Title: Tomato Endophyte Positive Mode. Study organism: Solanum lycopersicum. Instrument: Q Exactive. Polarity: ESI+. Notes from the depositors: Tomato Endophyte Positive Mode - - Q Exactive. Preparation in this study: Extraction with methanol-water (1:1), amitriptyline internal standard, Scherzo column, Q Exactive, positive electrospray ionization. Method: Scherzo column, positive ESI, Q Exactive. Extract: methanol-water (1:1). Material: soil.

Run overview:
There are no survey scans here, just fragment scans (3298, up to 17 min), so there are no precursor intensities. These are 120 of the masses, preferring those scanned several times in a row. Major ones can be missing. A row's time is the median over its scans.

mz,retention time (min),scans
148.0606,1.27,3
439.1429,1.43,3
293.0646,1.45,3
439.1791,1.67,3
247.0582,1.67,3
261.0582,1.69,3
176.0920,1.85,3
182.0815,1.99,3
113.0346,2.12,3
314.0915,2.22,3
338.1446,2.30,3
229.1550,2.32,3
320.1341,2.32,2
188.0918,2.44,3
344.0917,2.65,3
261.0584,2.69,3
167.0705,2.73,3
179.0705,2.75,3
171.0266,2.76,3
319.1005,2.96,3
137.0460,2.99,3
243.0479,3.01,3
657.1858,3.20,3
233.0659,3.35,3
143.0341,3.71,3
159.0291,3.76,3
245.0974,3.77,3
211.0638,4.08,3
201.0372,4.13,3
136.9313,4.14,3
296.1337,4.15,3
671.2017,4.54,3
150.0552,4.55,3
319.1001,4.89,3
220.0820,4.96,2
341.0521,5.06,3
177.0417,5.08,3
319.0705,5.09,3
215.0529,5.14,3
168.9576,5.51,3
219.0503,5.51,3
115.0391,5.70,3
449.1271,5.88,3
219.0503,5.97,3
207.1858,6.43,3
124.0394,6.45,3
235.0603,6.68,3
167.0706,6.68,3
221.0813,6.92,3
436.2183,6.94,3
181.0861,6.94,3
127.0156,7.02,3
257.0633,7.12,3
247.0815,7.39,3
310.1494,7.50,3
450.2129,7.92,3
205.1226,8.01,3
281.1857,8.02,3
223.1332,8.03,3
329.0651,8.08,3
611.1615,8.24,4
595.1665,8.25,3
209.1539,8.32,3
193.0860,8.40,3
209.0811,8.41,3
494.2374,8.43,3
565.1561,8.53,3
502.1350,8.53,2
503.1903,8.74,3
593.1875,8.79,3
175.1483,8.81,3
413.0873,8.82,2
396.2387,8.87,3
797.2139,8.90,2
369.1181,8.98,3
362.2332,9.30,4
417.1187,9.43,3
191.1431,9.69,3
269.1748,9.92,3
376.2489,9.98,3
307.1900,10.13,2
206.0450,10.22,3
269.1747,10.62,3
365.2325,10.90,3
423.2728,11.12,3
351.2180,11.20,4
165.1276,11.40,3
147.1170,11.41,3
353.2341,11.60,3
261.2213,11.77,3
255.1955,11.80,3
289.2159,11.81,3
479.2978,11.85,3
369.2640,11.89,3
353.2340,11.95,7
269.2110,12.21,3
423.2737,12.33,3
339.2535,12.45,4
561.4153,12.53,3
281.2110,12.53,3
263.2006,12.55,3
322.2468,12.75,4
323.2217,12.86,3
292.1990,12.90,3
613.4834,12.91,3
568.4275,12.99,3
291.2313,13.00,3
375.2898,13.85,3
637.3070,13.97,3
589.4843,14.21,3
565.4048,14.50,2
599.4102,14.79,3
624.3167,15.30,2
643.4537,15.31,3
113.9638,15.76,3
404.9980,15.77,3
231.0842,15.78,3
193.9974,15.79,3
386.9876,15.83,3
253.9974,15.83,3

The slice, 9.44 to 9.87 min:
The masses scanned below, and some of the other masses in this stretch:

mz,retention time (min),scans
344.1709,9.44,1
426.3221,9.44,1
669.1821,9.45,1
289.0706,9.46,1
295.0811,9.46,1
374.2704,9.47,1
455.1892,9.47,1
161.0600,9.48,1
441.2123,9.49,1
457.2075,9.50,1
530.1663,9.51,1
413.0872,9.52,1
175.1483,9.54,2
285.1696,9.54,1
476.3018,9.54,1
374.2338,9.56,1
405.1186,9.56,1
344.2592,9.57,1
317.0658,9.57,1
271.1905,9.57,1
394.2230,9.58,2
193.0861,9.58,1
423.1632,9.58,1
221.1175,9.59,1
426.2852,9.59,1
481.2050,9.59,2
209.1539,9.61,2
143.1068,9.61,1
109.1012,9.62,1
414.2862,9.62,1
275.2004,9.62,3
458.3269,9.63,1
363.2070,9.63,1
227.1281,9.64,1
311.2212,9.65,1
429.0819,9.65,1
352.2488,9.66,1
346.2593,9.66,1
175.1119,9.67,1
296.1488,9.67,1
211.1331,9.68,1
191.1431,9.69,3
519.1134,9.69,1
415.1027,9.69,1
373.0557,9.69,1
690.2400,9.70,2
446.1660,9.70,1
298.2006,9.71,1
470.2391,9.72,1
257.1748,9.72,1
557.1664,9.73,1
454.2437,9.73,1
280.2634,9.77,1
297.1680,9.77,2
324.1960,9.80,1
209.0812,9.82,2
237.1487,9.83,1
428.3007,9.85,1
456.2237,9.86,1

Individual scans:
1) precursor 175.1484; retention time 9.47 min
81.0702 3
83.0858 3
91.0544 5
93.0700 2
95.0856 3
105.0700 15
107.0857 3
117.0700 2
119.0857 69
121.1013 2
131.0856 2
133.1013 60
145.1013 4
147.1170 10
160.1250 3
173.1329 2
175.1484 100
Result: Composition C13H19+; not identified further.
Fragment ions:
  175.1484: precursor
  147.1170: C11H15+ (C2H4 lost)
  145.1013: C11H13+ (C2H6 lost)
  133.1013: C10H13+ (C3H6 lost)
  119.0857: C9H11+ (C4H8 lost)
  107.0857: C8H11+ (C5H8 lost)
  105.0700: C8H9+ (C5H10 lost)
  95.0856: C7H11+ (C6H8 lost)
  91.0544: C7H7+ (C6H12 lost)
  83.0858: C6H11+ (C7H8 lost)
  81.0702: C6H9+ (C7H10 lost)

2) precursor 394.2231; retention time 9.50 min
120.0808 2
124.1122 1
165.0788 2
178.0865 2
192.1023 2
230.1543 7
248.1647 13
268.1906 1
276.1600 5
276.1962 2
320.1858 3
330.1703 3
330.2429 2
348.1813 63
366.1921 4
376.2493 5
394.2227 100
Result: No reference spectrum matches. Ranked ion formulas (unconfirmed): C21H32NO6+, score 0.76. Under C21H32NO6+: assigned product ions: 366.1921 C19H28NO6+, 348.1813 C19H26NO5+, 330.1703 C19H24NO4+, 320.1858 C18H26NO4+, 276.1600 C16H22NO3+, 248.1647 C15H22NO2+, 230.1543 C15H20NO+. Neutral losses: C2H6O to 348.1813, C6H10O4 to 248.1647.

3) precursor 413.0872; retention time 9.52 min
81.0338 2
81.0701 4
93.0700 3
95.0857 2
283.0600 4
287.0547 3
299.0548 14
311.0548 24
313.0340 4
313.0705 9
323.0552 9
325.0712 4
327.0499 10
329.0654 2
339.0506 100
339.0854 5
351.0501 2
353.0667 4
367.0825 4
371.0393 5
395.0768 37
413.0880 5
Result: Composition C21H17O9+; not identified further.
Fragment ions:
  413.0880: precursor
  395.0768: C21H15O8+ (H2O lost)
  371.0393: C18H11O9+ (C3H6 lost)
  353.0667: C19H13O7+ (C2H4O2 lost)
  339.0854: C19H15O6+ (C2H2O3 lost)
  339.0506: C18H11O7+ (C3H6O2 lost)
  327.0499: C17H11O7+ (C4H6O2 lost)
  323.0552: C18H11O6+ (C3H6O3 lost)
  313.0705: C17H13O6+
  311.0548: C17H11O6+
  299.0548: C16H11O6+
  81.0701: C6H9+

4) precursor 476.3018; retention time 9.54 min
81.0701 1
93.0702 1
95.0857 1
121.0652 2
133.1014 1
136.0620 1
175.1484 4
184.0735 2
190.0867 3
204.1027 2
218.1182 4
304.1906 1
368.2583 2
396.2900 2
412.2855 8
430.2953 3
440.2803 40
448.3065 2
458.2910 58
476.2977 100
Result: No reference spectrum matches. Ranked ion formulas (unconfirmed): C27H42NO6+, score 0.86. Under C27H42NO6+: fragment formulas: 458.2910 C27H40NO5+, 448.3065 C26H42NO5+, 440.2803 C27H38NO4+, 430.2953 C26H40NO4+, 412.2855 C26H38NO3+, 396.2900 C26H38NO2+, 218.1182 C13H16NO2+, 190.0867 C11H12NO2+, 175.1484 C13H19+. Neutral losses: H2O to 458.2910, 2 H2O to 440.2803, CH2O2 + H2O to 412.2855.

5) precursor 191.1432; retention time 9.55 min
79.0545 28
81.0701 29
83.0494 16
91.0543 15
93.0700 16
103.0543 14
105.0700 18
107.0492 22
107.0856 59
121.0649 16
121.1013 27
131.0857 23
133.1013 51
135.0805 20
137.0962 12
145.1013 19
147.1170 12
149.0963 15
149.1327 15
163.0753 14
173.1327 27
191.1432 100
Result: Composition C13H19O+; not identified further.
Fragment ions:
  191.1432: precursor
  173.1327: C13H17+ (H2O lost)
  149.1327: C11H17+ (C2H2O lost)
  149.0963: C10H13O+ (C3H6 lost)
  147.1170: C11H15+ (C2H4O lost)
  145.1013: C11H13+ (C2H6O lost)
  137.0962: C9H13O+ (C4H6 lost)
  135.0805: C9H11O+ (C4H8 lost)
  133.1013: C10H13+ (C3H6O lost)
  131.0857: C10H11+ (C3H8O lost)
  121.1013: C9H13+ (C4H6O lost)
  121.0649: C8H9O+ (C5H10 lost)
  107.0856: C8H11+ (C5H8O lost)
  107.0492: C7H7O+ (C6H12 lost)
  105.0700: C8H9+ (C5H10O lost)
  103.0543: C8H7+ (C5H12O lost)
  93.0700: C7H9+ (C6H10O lost)
  91.0543: C7H7+
  83.0494: C5H7O+
  81.0701: C6H9+
  79.0545: C6H7+

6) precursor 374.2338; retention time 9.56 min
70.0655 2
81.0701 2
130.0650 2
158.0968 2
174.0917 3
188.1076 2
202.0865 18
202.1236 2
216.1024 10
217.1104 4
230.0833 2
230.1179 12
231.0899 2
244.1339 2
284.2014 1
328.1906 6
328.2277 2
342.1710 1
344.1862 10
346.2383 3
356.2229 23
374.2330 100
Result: Best ion formula, uncertain: C22H32NO4+.
Fragment ions:
  374.2330: precursor
  356.2229: C22H30NO3+ (H2O lost)
  346.2383: C21H32NO3+ (CO lost)
  344.1862: C20H26NO4+ (C2H6 lost)
  328.2277: C21H30NO2+ (CH2O2 lost)
  328.1906: C20H26NO3+ (C2H6O lost)
  284.2014: C19H26NO+ (C3H6O3 lost)
  244.1339: C15H18NO2+
  230.1179: C14H16NO2+
  217.1104: C13H15NO2+•
  216.1024: C13H14NO2+
  202.1236: C13H16NO+
  202.0865: C12H12NO2+
  188.1076: C12H14NO+
  174.0917: C11H12NO+
  158.0968: C11H12N+
  130.0650: C9H8N+
  81.0701: C6H9+
  70.0655: C4H8N+

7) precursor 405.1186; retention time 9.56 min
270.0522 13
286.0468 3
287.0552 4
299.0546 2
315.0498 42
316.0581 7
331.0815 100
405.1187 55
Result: Ion C20H21O9+, likely [M+H]+ of C20H20O9; structure open. Likely class: Flavonoids.
Fragment ions:
  405.1187: precursor
  331.0815: C17H15O7+ (C3H6O2 lost)
  315.0498: C16H11O7+ (C4H10O2 lost)
  287.0552: C15H11O6+
  270.0522: C15H10O5+•

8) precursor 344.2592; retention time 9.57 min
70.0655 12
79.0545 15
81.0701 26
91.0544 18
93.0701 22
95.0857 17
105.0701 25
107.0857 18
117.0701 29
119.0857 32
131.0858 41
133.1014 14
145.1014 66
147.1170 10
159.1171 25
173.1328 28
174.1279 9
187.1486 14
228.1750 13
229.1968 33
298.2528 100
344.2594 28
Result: Composition C22H34NO2+; not identified further.
Fragment ions:
  344.2594: precursor
  298.2528: C21H32N+ (CH2O2 lost)
  228.1750: C16H22N+
  187.1486: C14H19+
  174.1279: C12H16N+
  173.1328: C13H17+
  159.1171: C12H15+
  147.1170: C11H15+
  145.1014: C11H13+
  133.1014: C10H13+
  131.0858: C10H11+
  119.0857: C9H11+
  117.0701: C9H9+
  107.0857: C8H11+
  105.0701: C8H9+
  95.0857: C7H11+
  93.0701: C7H9+
  91.0544: C7H7+
  81.0701: C6H9+
  79.0545: C6H7+
  70.0655: C4H8N+

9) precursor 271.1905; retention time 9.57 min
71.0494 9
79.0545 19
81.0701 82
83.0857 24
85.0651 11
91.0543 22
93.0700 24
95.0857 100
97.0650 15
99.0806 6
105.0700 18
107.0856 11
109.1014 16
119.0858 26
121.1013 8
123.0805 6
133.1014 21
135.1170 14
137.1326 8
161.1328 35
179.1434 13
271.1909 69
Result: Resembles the [M+H]+ spectrum of MG 18:2 (m/z 355.2843); the precursor differs by -C6H12. Formula C15H26O4, [M+H]+. Treat the relationship as a lead only.
Fragment ions:
  271.1909: precursor
  179.1434: C12H19O+ (C3H8O3 lost)
  161.1328: C12H17+
  137.1326: C10H17+
  135.1170: C10H15+
  133.1014: C10H13+
  121.1013: C9H13+
  119.0858: C9H11+
  109.1014: C8H13+
  107.0856: C8H11+
  105.0700: C8H9+
  99.0806: C6H11O+
  97.0650: C6H9O+
  95.0857: C7H11+
  93.0700: C7H9+
  91.0543: C7H7+
  83.0857: C6H11+
  81.0701: C6H9+
  79.0545: C6H7+

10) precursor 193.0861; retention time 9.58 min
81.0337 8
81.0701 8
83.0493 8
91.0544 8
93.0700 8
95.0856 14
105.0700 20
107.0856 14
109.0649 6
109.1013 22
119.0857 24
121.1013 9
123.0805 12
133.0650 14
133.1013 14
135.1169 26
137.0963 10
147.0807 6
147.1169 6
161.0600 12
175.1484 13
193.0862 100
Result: Composition C11H13O3+; not identified further.
Fragment ions:
  193.0862: precursor
  161.0600: C10H9O2+ (CH4O lost)
  147.0807: C10H11O+ (CH2O2 lost)
  137.0963: C9H13O+ (C2O2 lost)
  133.0650: C9H9O+ (C2H4O2 lost)
  123.0805: C8H11O+ (C3H2O2 lost)
  121.1013: C9H13+ (C2O3 lost)
  119.0857: C9H11+ (C2H2O3 lost)
  109.1013: C8H13+ (C3O3 lost)
  109.0649: C7H9O+ (C4H4O2 lost)
  107.0856: C8H11+ (C3H2O3 lost)
  105.0700: C8H9+ (C3H4O3 lost)
  95.0856: C7H11+ (C4H2O3 lost)
  93.0700: C7H9+
  91.0544: C7H7+
  83.0493: C5H7O+
  81.0701: C6H9+
  81.0337: C5H5O+

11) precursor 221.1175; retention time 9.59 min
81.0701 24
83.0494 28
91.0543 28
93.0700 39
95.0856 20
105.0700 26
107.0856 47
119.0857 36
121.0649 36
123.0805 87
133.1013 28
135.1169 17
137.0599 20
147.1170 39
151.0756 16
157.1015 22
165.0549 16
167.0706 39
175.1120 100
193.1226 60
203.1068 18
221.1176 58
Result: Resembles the [M+H]+ spectrum of 1,2-Dihydro-alpha-santonin (CC1=C2C3OC(=O)C(C)C3CCC2(C)CCC1=O, m/z 249.1485); the precursor differs by -C2H4. Likely C13H16O3, observed as [M+H]+. Treat the relationship as a lead only.
Fragment ions:
  221.1176: precursor
  203.1068: C13H15O2+ (H2O lost)
  193.1226: C12H17O2+ (CO lost)
  175.1120: C12H15O+ (CH2O2 lost)
  157.1015: C12H13+ (CH2O2 + H2O lost)
  151.0756: C9H11O2+ (C4H6O lost)
  147.1170: C11H15+ (C2H2O3 lost)
  137.0599: C8H9O2+ (C5H8O lost)
  135.1169: C10H15+ (C3H2O3 lost)
  133.1013: C10H13+ (C3H4O3 lost)
  123.0805: C8H11O+ (C5H6O2 lost)
  121.0649: C8H9O+
  119.0857: C9H11+
  107.0856: C8H11+
  105.0700: C8H9+
  95.0856: C7H11+
  93.0700: C7H9+
  91.0543: C7H7+
  83.0494: C5H7O+
  81.0701: C6H9+

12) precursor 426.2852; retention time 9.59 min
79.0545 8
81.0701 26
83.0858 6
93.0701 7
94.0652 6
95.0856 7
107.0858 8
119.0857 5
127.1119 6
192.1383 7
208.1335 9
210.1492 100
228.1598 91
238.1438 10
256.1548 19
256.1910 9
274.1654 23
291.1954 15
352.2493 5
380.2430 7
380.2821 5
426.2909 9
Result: Composition C23H40NO6+; not identified further.
Fragment ions:
  380.2430: C21H34NO5+ (C2H6O lost)
  352.2493: C20H34NO4+ (C3H6O2 lost)
  291.1954: C18H27O3+
  274.1654: C13H24NO5+
  256.1910: C14H26NO3+
  256.1548: C13H22NO4+
  238.1438: C13H20NO3+
  228.1598: C12H22NO3+
  210.1492: C12H20NO2+
  208.1335: C12H18NO2+
  192.1383: C12H18NO+
  127.1119: C8H15O+
  119.0857: C9H11+
  107.0858: C8H11+
  95.0856: C7H11+
  94.0652: C6H8N+
  93.0701: C7H9+
  83.0858: C6H11+
  81.0701: C6H9+
  79.0545: C6H7+

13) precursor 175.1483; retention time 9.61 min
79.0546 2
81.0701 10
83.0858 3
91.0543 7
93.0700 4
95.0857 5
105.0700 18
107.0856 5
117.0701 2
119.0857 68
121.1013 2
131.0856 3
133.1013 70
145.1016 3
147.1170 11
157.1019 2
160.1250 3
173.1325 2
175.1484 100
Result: Composition C13H19+; not identified further.
Ranked candidates for C13H20O [M+H-H2O]+:
  2,5,5-trimethyl-1,3,6,7-tetrahydronaphthalen-2-ol, CC1(O)CC=C2C(=CCCC2(C)C)C1 (0.12)
  CC1=CC2=CC(O)CC(C)(C)C2CC1 (in silico) (0.03)
  none of these (0.85)
Fragment ions:
  175.1484: precursor
  147.1170: C11H15+ (C2H4 lost)
  145.1016: C11H13+ (C2H6 lost)
  133.1013: C10H13+ (C3H6 lost)
  131.0856: C10H11+ (C3H8 lost)
  119.0857: C9H11+ (C4H8 lost)
  107.0856: C8H11+ (C5H8 lost)
  105.0700: C8H9+ (C5H10 lost)
  95.0857: C7H11+ (C6H8 lost)
  93.0700: C7H9+ (C6H10 lost)
  91.0543: C7H7+ (C6H12 lost)
  81.0701: C6H9+ (C7H10 lost)

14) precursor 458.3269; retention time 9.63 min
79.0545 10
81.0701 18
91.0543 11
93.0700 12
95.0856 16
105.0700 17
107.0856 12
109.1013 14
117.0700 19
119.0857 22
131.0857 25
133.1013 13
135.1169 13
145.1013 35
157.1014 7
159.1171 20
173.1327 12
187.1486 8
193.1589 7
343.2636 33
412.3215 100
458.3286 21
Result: Composition C28H44NO4+; not identified further.
Fragment ions:
  458.3286: precursor
  412.3215: C27H42NO2+ (CH2O2 lost)
  343.2636: C23H35O2+
  193.1589: C13H21O+
  187.1486: C14H19+
  173.1327: C13H17+
  159.1171: C12H15+
  157.1014: C12H13+
  145.1013: C11H13+
  135.1169: C10H15+
  133.1013: C10H13+
  131.0857: C10H11+
  119.0857: C9H11+
  117.0700: C9H9+
  109.1013: C8H13+
  107.0856: C8H11+
  105.0700: C8H9+
  95.0856: C7H11+
  93.0700: C7H9+
  91.0543: C7H7+
  81.0701: C6H9+
  79.0545: C6H7+

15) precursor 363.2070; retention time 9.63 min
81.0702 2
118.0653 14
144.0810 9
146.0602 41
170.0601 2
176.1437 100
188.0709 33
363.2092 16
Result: Best ion formula, uncertain: C23H27N2O2+.
Fragment ions:
  363.2092: precursor
  188.0709: C11H10NO2+
  176.1437: C12H18N+
  146.0602: C9H8NO+
  144.0810: C10H10N+
  118.0653: C8H8N+

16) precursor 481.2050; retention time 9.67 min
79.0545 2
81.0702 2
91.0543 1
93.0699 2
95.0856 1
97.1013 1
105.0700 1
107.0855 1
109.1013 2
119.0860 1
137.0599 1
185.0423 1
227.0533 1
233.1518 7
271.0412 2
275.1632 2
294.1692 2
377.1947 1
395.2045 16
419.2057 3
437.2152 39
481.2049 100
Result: Ion C22H34NaO10+, likely [M+Na]+ of C22H34O10; structure open.
Ranked candidates for C22H34O10 [M+Na]+:
  CC1=CC(=O)CC(C)(C)C1CCC(C)OC1OC(COC(=O)CC(=O)O)C(O)C(O)C1O (0.35)
  none of these (0.65)
Fragment ions:
  481.2049: precursor
  437.2152: C21H34NaO8+ (CO2 lost)
  419.2057: C21H32NaO7+ (CH2O3 lost)
  395.2045: C19H32NaO7+ (C3H2O3 lost)
  275.1632: C15H24NaO3+
  233.1518: C13H22NaO2+
  109.1013: C8H13+
  93.0699: C7H9+
  81.0702: C6H9+
  79.0545: C6H7+

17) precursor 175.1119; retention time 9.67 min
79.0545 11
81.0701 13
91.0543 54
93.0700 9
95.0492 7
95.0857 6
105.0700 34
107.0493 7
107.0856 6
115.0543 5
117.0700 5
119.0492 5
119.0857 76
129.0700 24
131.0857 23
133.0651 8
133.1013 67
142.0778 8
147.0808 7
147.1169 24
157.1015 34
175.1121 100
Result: Composition C12H15O+; not identified further. May be an in-source fragment.
Fragment ions:
  175.1121: precursor
  157.1015: C12H13+ (H2O lost)
  147.1169: C11H15+ (CO lost)
  147.0808: C10H11O+ (C2H4 lost)
  142.0778: C11H10+•
  133.1013: C10H13+ (C2H2O lost)
  133.0651: C9H9O+ (C3H6 lost)
  131.0857: C10H11+ (C2H4O lost)
  129.0700: C10H9+ (C2H6O lost)
  119.0857: C9H11+ (C3H4O lost)
  119.0492: C8H7O+ (C4H8 lost)
  117.0700: C9H9+ (C3H6O lost)
  115.0543: C9H7+ (C3H8O lost)
  107.0856: C8H11+ (C4H4O lost)
  107.0493: C7H7O+ (C5H8 lost)
  105.0700: C8H9+ (C4H6O lost)
  95.0857: C7H11+ (C5H4O lost)
  95.0492: C6H7O+ (C6H8 lost)
  93.0700: C7H9+ (C5H6O lost)
  91.0543: C7H7+ (C5H8O lost)
  81.0701: C6H9+ (C6H6O lost)
  79.0545: C6H7+ (C6H8O lost)

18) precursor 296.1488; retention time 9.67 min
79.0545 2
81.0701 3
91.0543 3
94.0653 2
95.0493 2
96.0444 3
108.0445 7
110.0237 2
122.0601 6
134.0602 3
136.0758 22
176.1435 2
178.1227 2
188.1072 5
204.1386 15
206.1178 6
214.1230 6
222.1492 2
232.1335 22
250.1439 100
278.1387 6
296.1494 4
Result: Ion C15H22NO5+, likely [M+H]+ of C15H21NO5; structure open.
Fragment ions:
  296.1494: precursor
  278.1387: C15H20NO4+ (H2O lost)
  250.1439: C14H20NO3+ (CH2O2 lost)
  232.1335: C14H18NO2+ (CH2O2 + H2O lost)
  214.1230: C14H16NO+
  206.1178: C12H16NO2+ (C3H6O3 lost)
  204.1386: C13H18NO+ (C2H4O4 lost)
  188.1072: C12H14NO+
  136.0758: C8H10NO+
  122.0601: C7H8NO+
  108.0445: C6H6NO+

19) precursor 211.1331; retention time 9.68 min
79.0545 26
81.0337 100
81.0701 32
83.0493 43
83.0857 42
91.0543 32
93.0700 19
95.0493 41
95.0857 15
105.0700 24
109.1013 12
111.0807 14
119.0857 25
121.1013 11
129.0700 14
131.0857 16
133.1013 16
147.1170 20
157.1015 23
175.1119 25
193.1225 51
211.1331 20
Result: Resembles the [M+H-H2O]+ spectrum of Brassylic acid (O=C(O)CCCCCCCCCCCC(=O)O, m/z 227.1642); the precursor differs by -CH4. Ion formula C12H19O3+. The link is tentative.
Fragment ions:
  211.1331: precursor
  193.1225: C12H17O2+ (H2O lost)
  175.1119: C12H15O+ (2 H2O lost)
  157.1015: C12H13+ (3 H2O lost)
  147.1170: C11H15+ (CH2O2 + H2O lost)
  133.1013: C10H13+ (C2H6O3 lost)
  131.0857: C10H11+
  129.0700: C10H9+
  121.1013: C9H13+ (C3H6O3 lost)
  119.0857: C9H11+ (C3H8O3 lost)
  111.0807: C7H11O+
  109.1013: C8H13+
  105.0700: C8H9+
  95.0857: C7H11+
  95.0493: C6H7O+
  93.0700: C7H9+
  91.0543: C7H7+
  83.0857: C6H11+
  83.0493: C5H7O+
  81.0701: C6H9+
  81.0337: C5H5O+
  79.0545: C6H7+

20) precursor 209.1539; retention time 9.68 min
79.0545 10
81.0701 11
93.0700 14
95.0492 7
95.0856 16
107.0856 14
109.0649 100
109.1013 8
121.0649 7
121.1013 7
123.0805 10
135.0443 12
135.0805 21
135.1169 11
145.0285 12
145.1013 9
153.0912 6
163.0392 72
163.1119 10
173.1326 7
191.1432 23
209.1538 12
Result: Composition C13H21O2+; not identified further.
Fragment ions:
  209.1538: precursor
  191.1432: C13H19O+ (H2O lost)
  173.1326: C13H17+ (2 H2O lost)
  163.1119: C11H15O+ (C2H6O lost)
  153.0912: C9H13O2+ (C4H8 lost)
  145.1013: C11H13+
  135.1169: C10H15+ (C3H6O2 lost)
  135.0805: C9H11O+ (C4H10O lost)
  123.0805: C8H11O+ (C5H10O lost)
  121.1013: C9H13+ (C4H8O2 lost)
  121.0649: C8H9O+ (C5H12O lost)
  109.1013: C8H13+
  109.0649: C7H9O+
  107.0856: C8H11+
  95.0856: C7H11+
  95.0492: C6H7O+
  93.0700: C7H9+
  81.0701: C6H9+
  79.0545: C6H7+

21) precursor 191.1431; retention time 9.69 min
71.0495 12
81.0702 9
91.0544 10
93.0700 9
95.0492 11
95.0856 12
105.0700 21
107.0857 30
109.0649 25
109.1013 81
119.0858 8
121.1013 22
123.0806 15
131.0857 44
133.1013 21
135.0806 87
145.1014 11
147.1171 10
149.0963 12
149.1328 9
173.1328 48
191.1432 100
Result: Composition C13H19O+; not identified further.
Fragment ions:
  191.1432: precursor
  173.1328: C13H17+ (H2O lost)
  149.1328: C11H17+ (C2H2O lost)
  149.0963: C10H13O+ (C3H6 lost)
  147.1171: C11H15+ (C2H4O lost)
  145.1014: C11H13+ (C2H6O lost)
  135.0806: C9H11O+ (C4H8 lost)
  133.1013: C10H13+ (C3H6O lost)
  131.0857: C10H11+ (C3H8O lost)
  123.0806: C8H11O+ (C5H8 lost)
  121.1013: C9H13+ (C4H6O lost)
  119.0858: C9H11+ (C4H8O lost)
  109.1013: C8H13+ (C5H6O lost)
  109.0649: C7H9O+ (C6H10 lost)
  107.0857: C8H11+ (C5H8O lost)
  105.0700: C8H9+ (C5H10O lost)
  95.0856: C7H11+ (C6H8O lost)
  95.0492: C6H7O+ (C7H12 lost)
  93.0700: C7H9+ (C6H10O lost)
  91.0544: C7H7+
  81.0702: C6H9+
  71.0495: C4H7O+

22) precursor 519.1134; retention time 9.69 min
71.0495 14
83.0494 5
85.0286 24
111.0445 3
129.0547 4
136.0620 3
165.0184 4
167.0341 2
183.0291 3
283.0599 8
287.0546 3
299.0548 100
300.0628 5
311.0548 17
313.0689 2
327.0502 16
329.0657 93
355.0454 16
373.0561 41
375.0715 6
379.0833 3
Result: Ion C24H23O13+, likely [M+H]+ of C24H22O13; structure open. Likely class: Flavonoids.
Fragment ions:
  375.0715: C18H15O9+
  373.0561: C18H13O9+
  355.0454: C18H11O8+
  329.0657: C17H13O7+
  327.0502: C17H11O7+
  311.0548: C17H11O6+
  299.0548: C16H11O6+
  283.0599: C16H11O5+
  165.0184: C8H5O4+
  85.0286: C4H5O2+
  83.0494: C5H7O+
  71.0495: C4H7O+

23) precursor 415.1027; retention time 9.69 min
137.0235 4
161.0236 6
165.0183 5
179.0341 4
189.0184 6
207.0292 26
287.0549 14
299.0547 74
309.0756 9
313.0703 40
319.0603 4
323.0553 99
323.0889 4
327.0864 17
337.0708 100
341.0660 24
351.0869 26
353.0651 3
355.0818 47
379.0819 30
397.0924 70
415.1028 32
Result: Composition C21H19O9+; not identified further.
Fragment ions:
  415.1028: precursor
  397.0924: C21H17O8+ (H2O lost)
  379.0819: C21H15O7+ (2 H2O lost)
  355.0818: C19H15O7+ (C2H4O2 lost)
  351.0869: C20H15O6+ (CH2O2 + H2O lost)
  341.0660: C18H13O7+ (C3H6O2 lost)
  337.0708: C19H13O6+ (C2H6O3 lost)
  327.0864: C18H15O6+ (C3H4O3 lost)
  323.0553: C18H11O6+ (C3H8O3 lost)
  313.0703: C17H13O6+
  309.0756: C18H13O5+
  299.0547: C16H11O6+
  287.0549: C15H11O6+
  207.0292: C10H7O5+
  179.0341: C9H7O4+
  165.0183: C8H5O4+
  161.0236: C9H5O3+
  137.0235: C7H5O3+

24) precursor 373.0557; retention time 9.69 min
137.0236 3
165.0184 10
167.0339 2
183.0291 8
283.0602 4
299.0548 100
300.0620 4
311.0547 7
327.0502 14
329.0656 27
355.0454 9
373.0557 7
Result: Composition C18H13O9+; not identified further.
Fragment ions:
  373.0557: precursor
  355.0454: C18H11O8+ (H2O lost)
  329.0656: C17H13O7+ (CO2 lost)
  327.0502: C17H11O7+ (CH2O2 lost)
  311.0547: C17H11O6+ (CH2O3 lost)
  299.0548: C16H11O6+ (C2H2O3 lost)
  183.0291: C8H7O5+
  165.0184: C8H5O4+

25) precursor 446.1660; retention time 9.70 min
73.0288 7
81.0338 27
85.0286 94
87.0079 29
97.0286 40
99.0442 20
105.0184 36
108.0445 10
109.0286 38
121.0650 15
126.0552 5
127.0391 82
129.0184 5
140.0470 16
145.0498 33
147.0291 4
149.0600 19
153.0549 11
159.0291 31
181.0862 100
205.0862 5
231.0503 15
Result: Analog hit: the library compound | Cc1cc(OC2OC(COC(=O)CC(=O)O)C(O)C(O)C2O)c(C(C)C)cc1O | [M+NH4]+ | delta +13.9793 | +O -H2. That gives C19H24O11 ([M+NH4]+). The formula is firmer than the structure.
Fragment ions:
  231.0503: C9H11O7+
  205.0862: C12H13O3+
  159.0291: C6H7O5+
  149.0600: C9H9O2+
  147.0291: C5H7O5+
  145.0498: C6H9O4+
  129.0184: C5H5O4+
  127.0391: C6H7O3+
  126.0552: C6H8NO2+
  109.0286: C6H5O2+
  108.0445: C6H6NO+
  105.0184: C3H5O4+
  99.0442: C5H7O2+
  97.0286: C5H5O2+
  87.0079: C3H3O3+
  85.0286: C4H5O2+
  81.0338: C5H5O+
  73.0288: C3H5O2+

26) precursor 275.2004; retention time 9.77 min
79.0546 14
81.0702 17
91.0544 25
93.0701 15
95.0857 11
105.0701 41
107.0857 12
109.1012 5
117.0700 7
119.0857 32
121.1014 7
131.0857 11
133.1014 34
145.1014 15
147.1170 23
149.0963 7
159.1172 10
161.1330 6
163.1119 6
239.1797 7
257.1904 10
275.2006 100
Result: Composition C18H27O2+; not identified further. Likely class: Fatty Acyls.
Fragment ions:
  275.2006: precursor
  257.1904: C18H25O+ (H2O lost)
  239.1797: C18H23+ (2 H2O lost)
  163.1119: C11H15O+
  161.1330: C12H17+
  159.1172: C12H15+
  149.0963: C10H13O+
  147.1170: C11H15+
  145.1014: C11H13+
  133.1014: C10H13+
  131.0857: C10H11+
  121.1014: C9H13+
  119.0857: C9H11+
  117.0700: C9H9+
  109.1012: C8H13+
  107.0857: C8H11+
  105.0701: C8H9+
  95.0857: C7H11+
  93.0701: C7H9+
  91.0544: C7H7+
  81.0702: C6H9+
  79.0546: C6H7+

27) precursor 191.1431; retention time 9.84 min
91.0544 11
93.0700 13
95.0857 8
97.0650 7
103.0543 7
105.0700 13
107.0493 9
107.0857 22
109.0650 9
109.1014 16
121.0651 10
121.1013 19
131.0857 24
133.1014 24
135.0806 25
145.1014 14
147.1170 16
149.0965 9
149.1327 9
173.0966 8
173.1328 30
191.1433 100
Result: Composition C13H19O+; not identified further.
Fragment ions:
  191.1433: precursor
  173.1328: C13H17+ (H2O lost)
  149.1327: C11H17+ (C2H2O lost)
  149.0965: C10H13O+ (C3H6 lost)
  147.1170: C11H15+ (C2H4O lost)
  145.1014: C11H13+ (C2H6O lost)
  135.0806: C9H11O+ (C4H8 lost)
  133.1014: C10H13+ (C3H6O lost)
  131.0857: C10H11+ (C3H8O lost)
  121.1013: C9H13+ (C4H6O lost)
  121.0651: C8H9O+ (C5H10 lost)
  109.1014: C8H13+ (C5H6O lost)
  109.0650: C7H9O+ (C6H10 lost)
  107.0857: C8H11+ (C5H8O lost)
  107.0493: C7H7O+ (C6H12 lost)
  105.0700: C8H9+ (C5H10O lost)
  103.0543: C8H7+ (C5H12O lost)
  97.0650: C6H9O+ (C7H10 lost)
  95.0857: C7H11+ (C6H8O lost)
  93.0700: C7H9+ (C6H10O lost)
  91.0544: C7H7+

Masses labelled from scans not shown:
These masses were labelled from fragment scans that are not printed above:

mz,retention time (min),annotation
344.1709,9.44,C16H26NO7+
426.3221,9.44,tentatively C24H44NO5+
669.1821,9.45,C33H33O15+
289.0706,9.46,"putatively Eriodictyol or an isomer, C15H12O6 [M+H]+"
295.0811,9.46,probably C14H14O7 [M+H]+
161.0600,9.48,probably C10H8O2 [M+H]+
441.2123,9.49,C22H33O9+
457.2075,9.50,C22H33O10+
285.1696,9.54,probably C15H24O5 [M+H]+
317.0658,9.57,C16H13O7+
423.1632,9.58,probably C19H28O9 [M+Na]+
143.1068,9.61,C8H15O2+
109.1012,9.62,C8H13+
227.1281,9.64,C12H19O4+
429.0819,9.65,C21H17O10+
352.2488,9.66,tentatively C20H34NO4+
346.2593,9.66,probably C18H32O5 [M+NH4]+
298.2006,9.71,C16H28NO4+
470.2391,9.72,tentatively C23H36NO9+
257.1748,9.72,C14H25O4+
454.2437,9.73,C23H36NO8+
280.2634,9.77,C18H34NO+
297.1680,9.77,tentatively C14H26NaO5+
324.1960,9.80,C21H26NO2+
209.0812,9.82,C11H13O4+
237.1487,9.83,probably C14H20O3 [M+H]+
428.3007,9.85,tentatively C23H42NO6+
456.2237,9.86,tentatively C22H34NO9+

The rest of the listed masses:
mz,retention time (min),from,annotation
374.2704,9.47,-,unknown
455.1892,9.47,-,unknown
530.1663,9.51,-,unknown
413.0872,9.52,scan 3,C21H17O9+
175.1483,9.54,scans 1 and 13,C13H19+
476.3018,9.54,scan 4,unknown
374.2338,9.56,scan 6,tentatively C22H32NO4+
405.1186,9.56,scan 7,probably C20H20O9 [M+H]+
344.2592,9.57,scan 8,C22H34NO2+
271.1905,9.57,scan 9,probably C15H26O4 [M+H]+
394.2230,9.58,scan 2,unknown
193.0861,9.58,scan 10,C11H13O3+
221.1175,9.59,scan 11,probably C13H16O3 [M+H]+
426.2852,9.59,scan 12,C23H40NO6+
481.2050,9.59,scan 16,probably C22H34O10 [M+Na]+
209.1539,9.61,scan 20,C13H21O2+
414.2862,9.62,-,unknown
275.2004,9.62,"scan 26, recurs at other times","C18H27O2+ (perhaps background, or a peak's tail)"
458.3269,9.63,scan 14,C28H44NO4+
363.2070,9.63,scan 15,tentatively C23H27N2O2+
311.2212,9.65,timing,probably [M+H-H2O]+ of the molecule that gives 346.2593 (C18H32O5)
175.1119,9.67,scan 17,C12H15O+
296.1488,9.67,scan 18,probably C15H21NO5 [M+H]+
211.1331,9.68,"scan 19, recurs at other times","C12H19O3+ (perhaps background, or a peak's tail)"
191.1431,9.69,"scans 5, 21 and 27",C13H19O+
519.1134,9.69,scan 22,probably C24H22O13 [M+H]+
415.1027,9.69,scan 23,C21H19O9+
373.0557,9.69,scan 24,C18H13O9+
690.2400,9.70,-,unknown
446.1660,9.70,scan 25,probably C19H24O11 [M+NH4]+
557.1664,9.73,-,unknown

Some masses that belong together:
- At 9.66 min, 2 masses probably come from one molecule, C18H32O5: 346.2593 [M+NH4]+ and 311.2212 [M+H-H2O]+.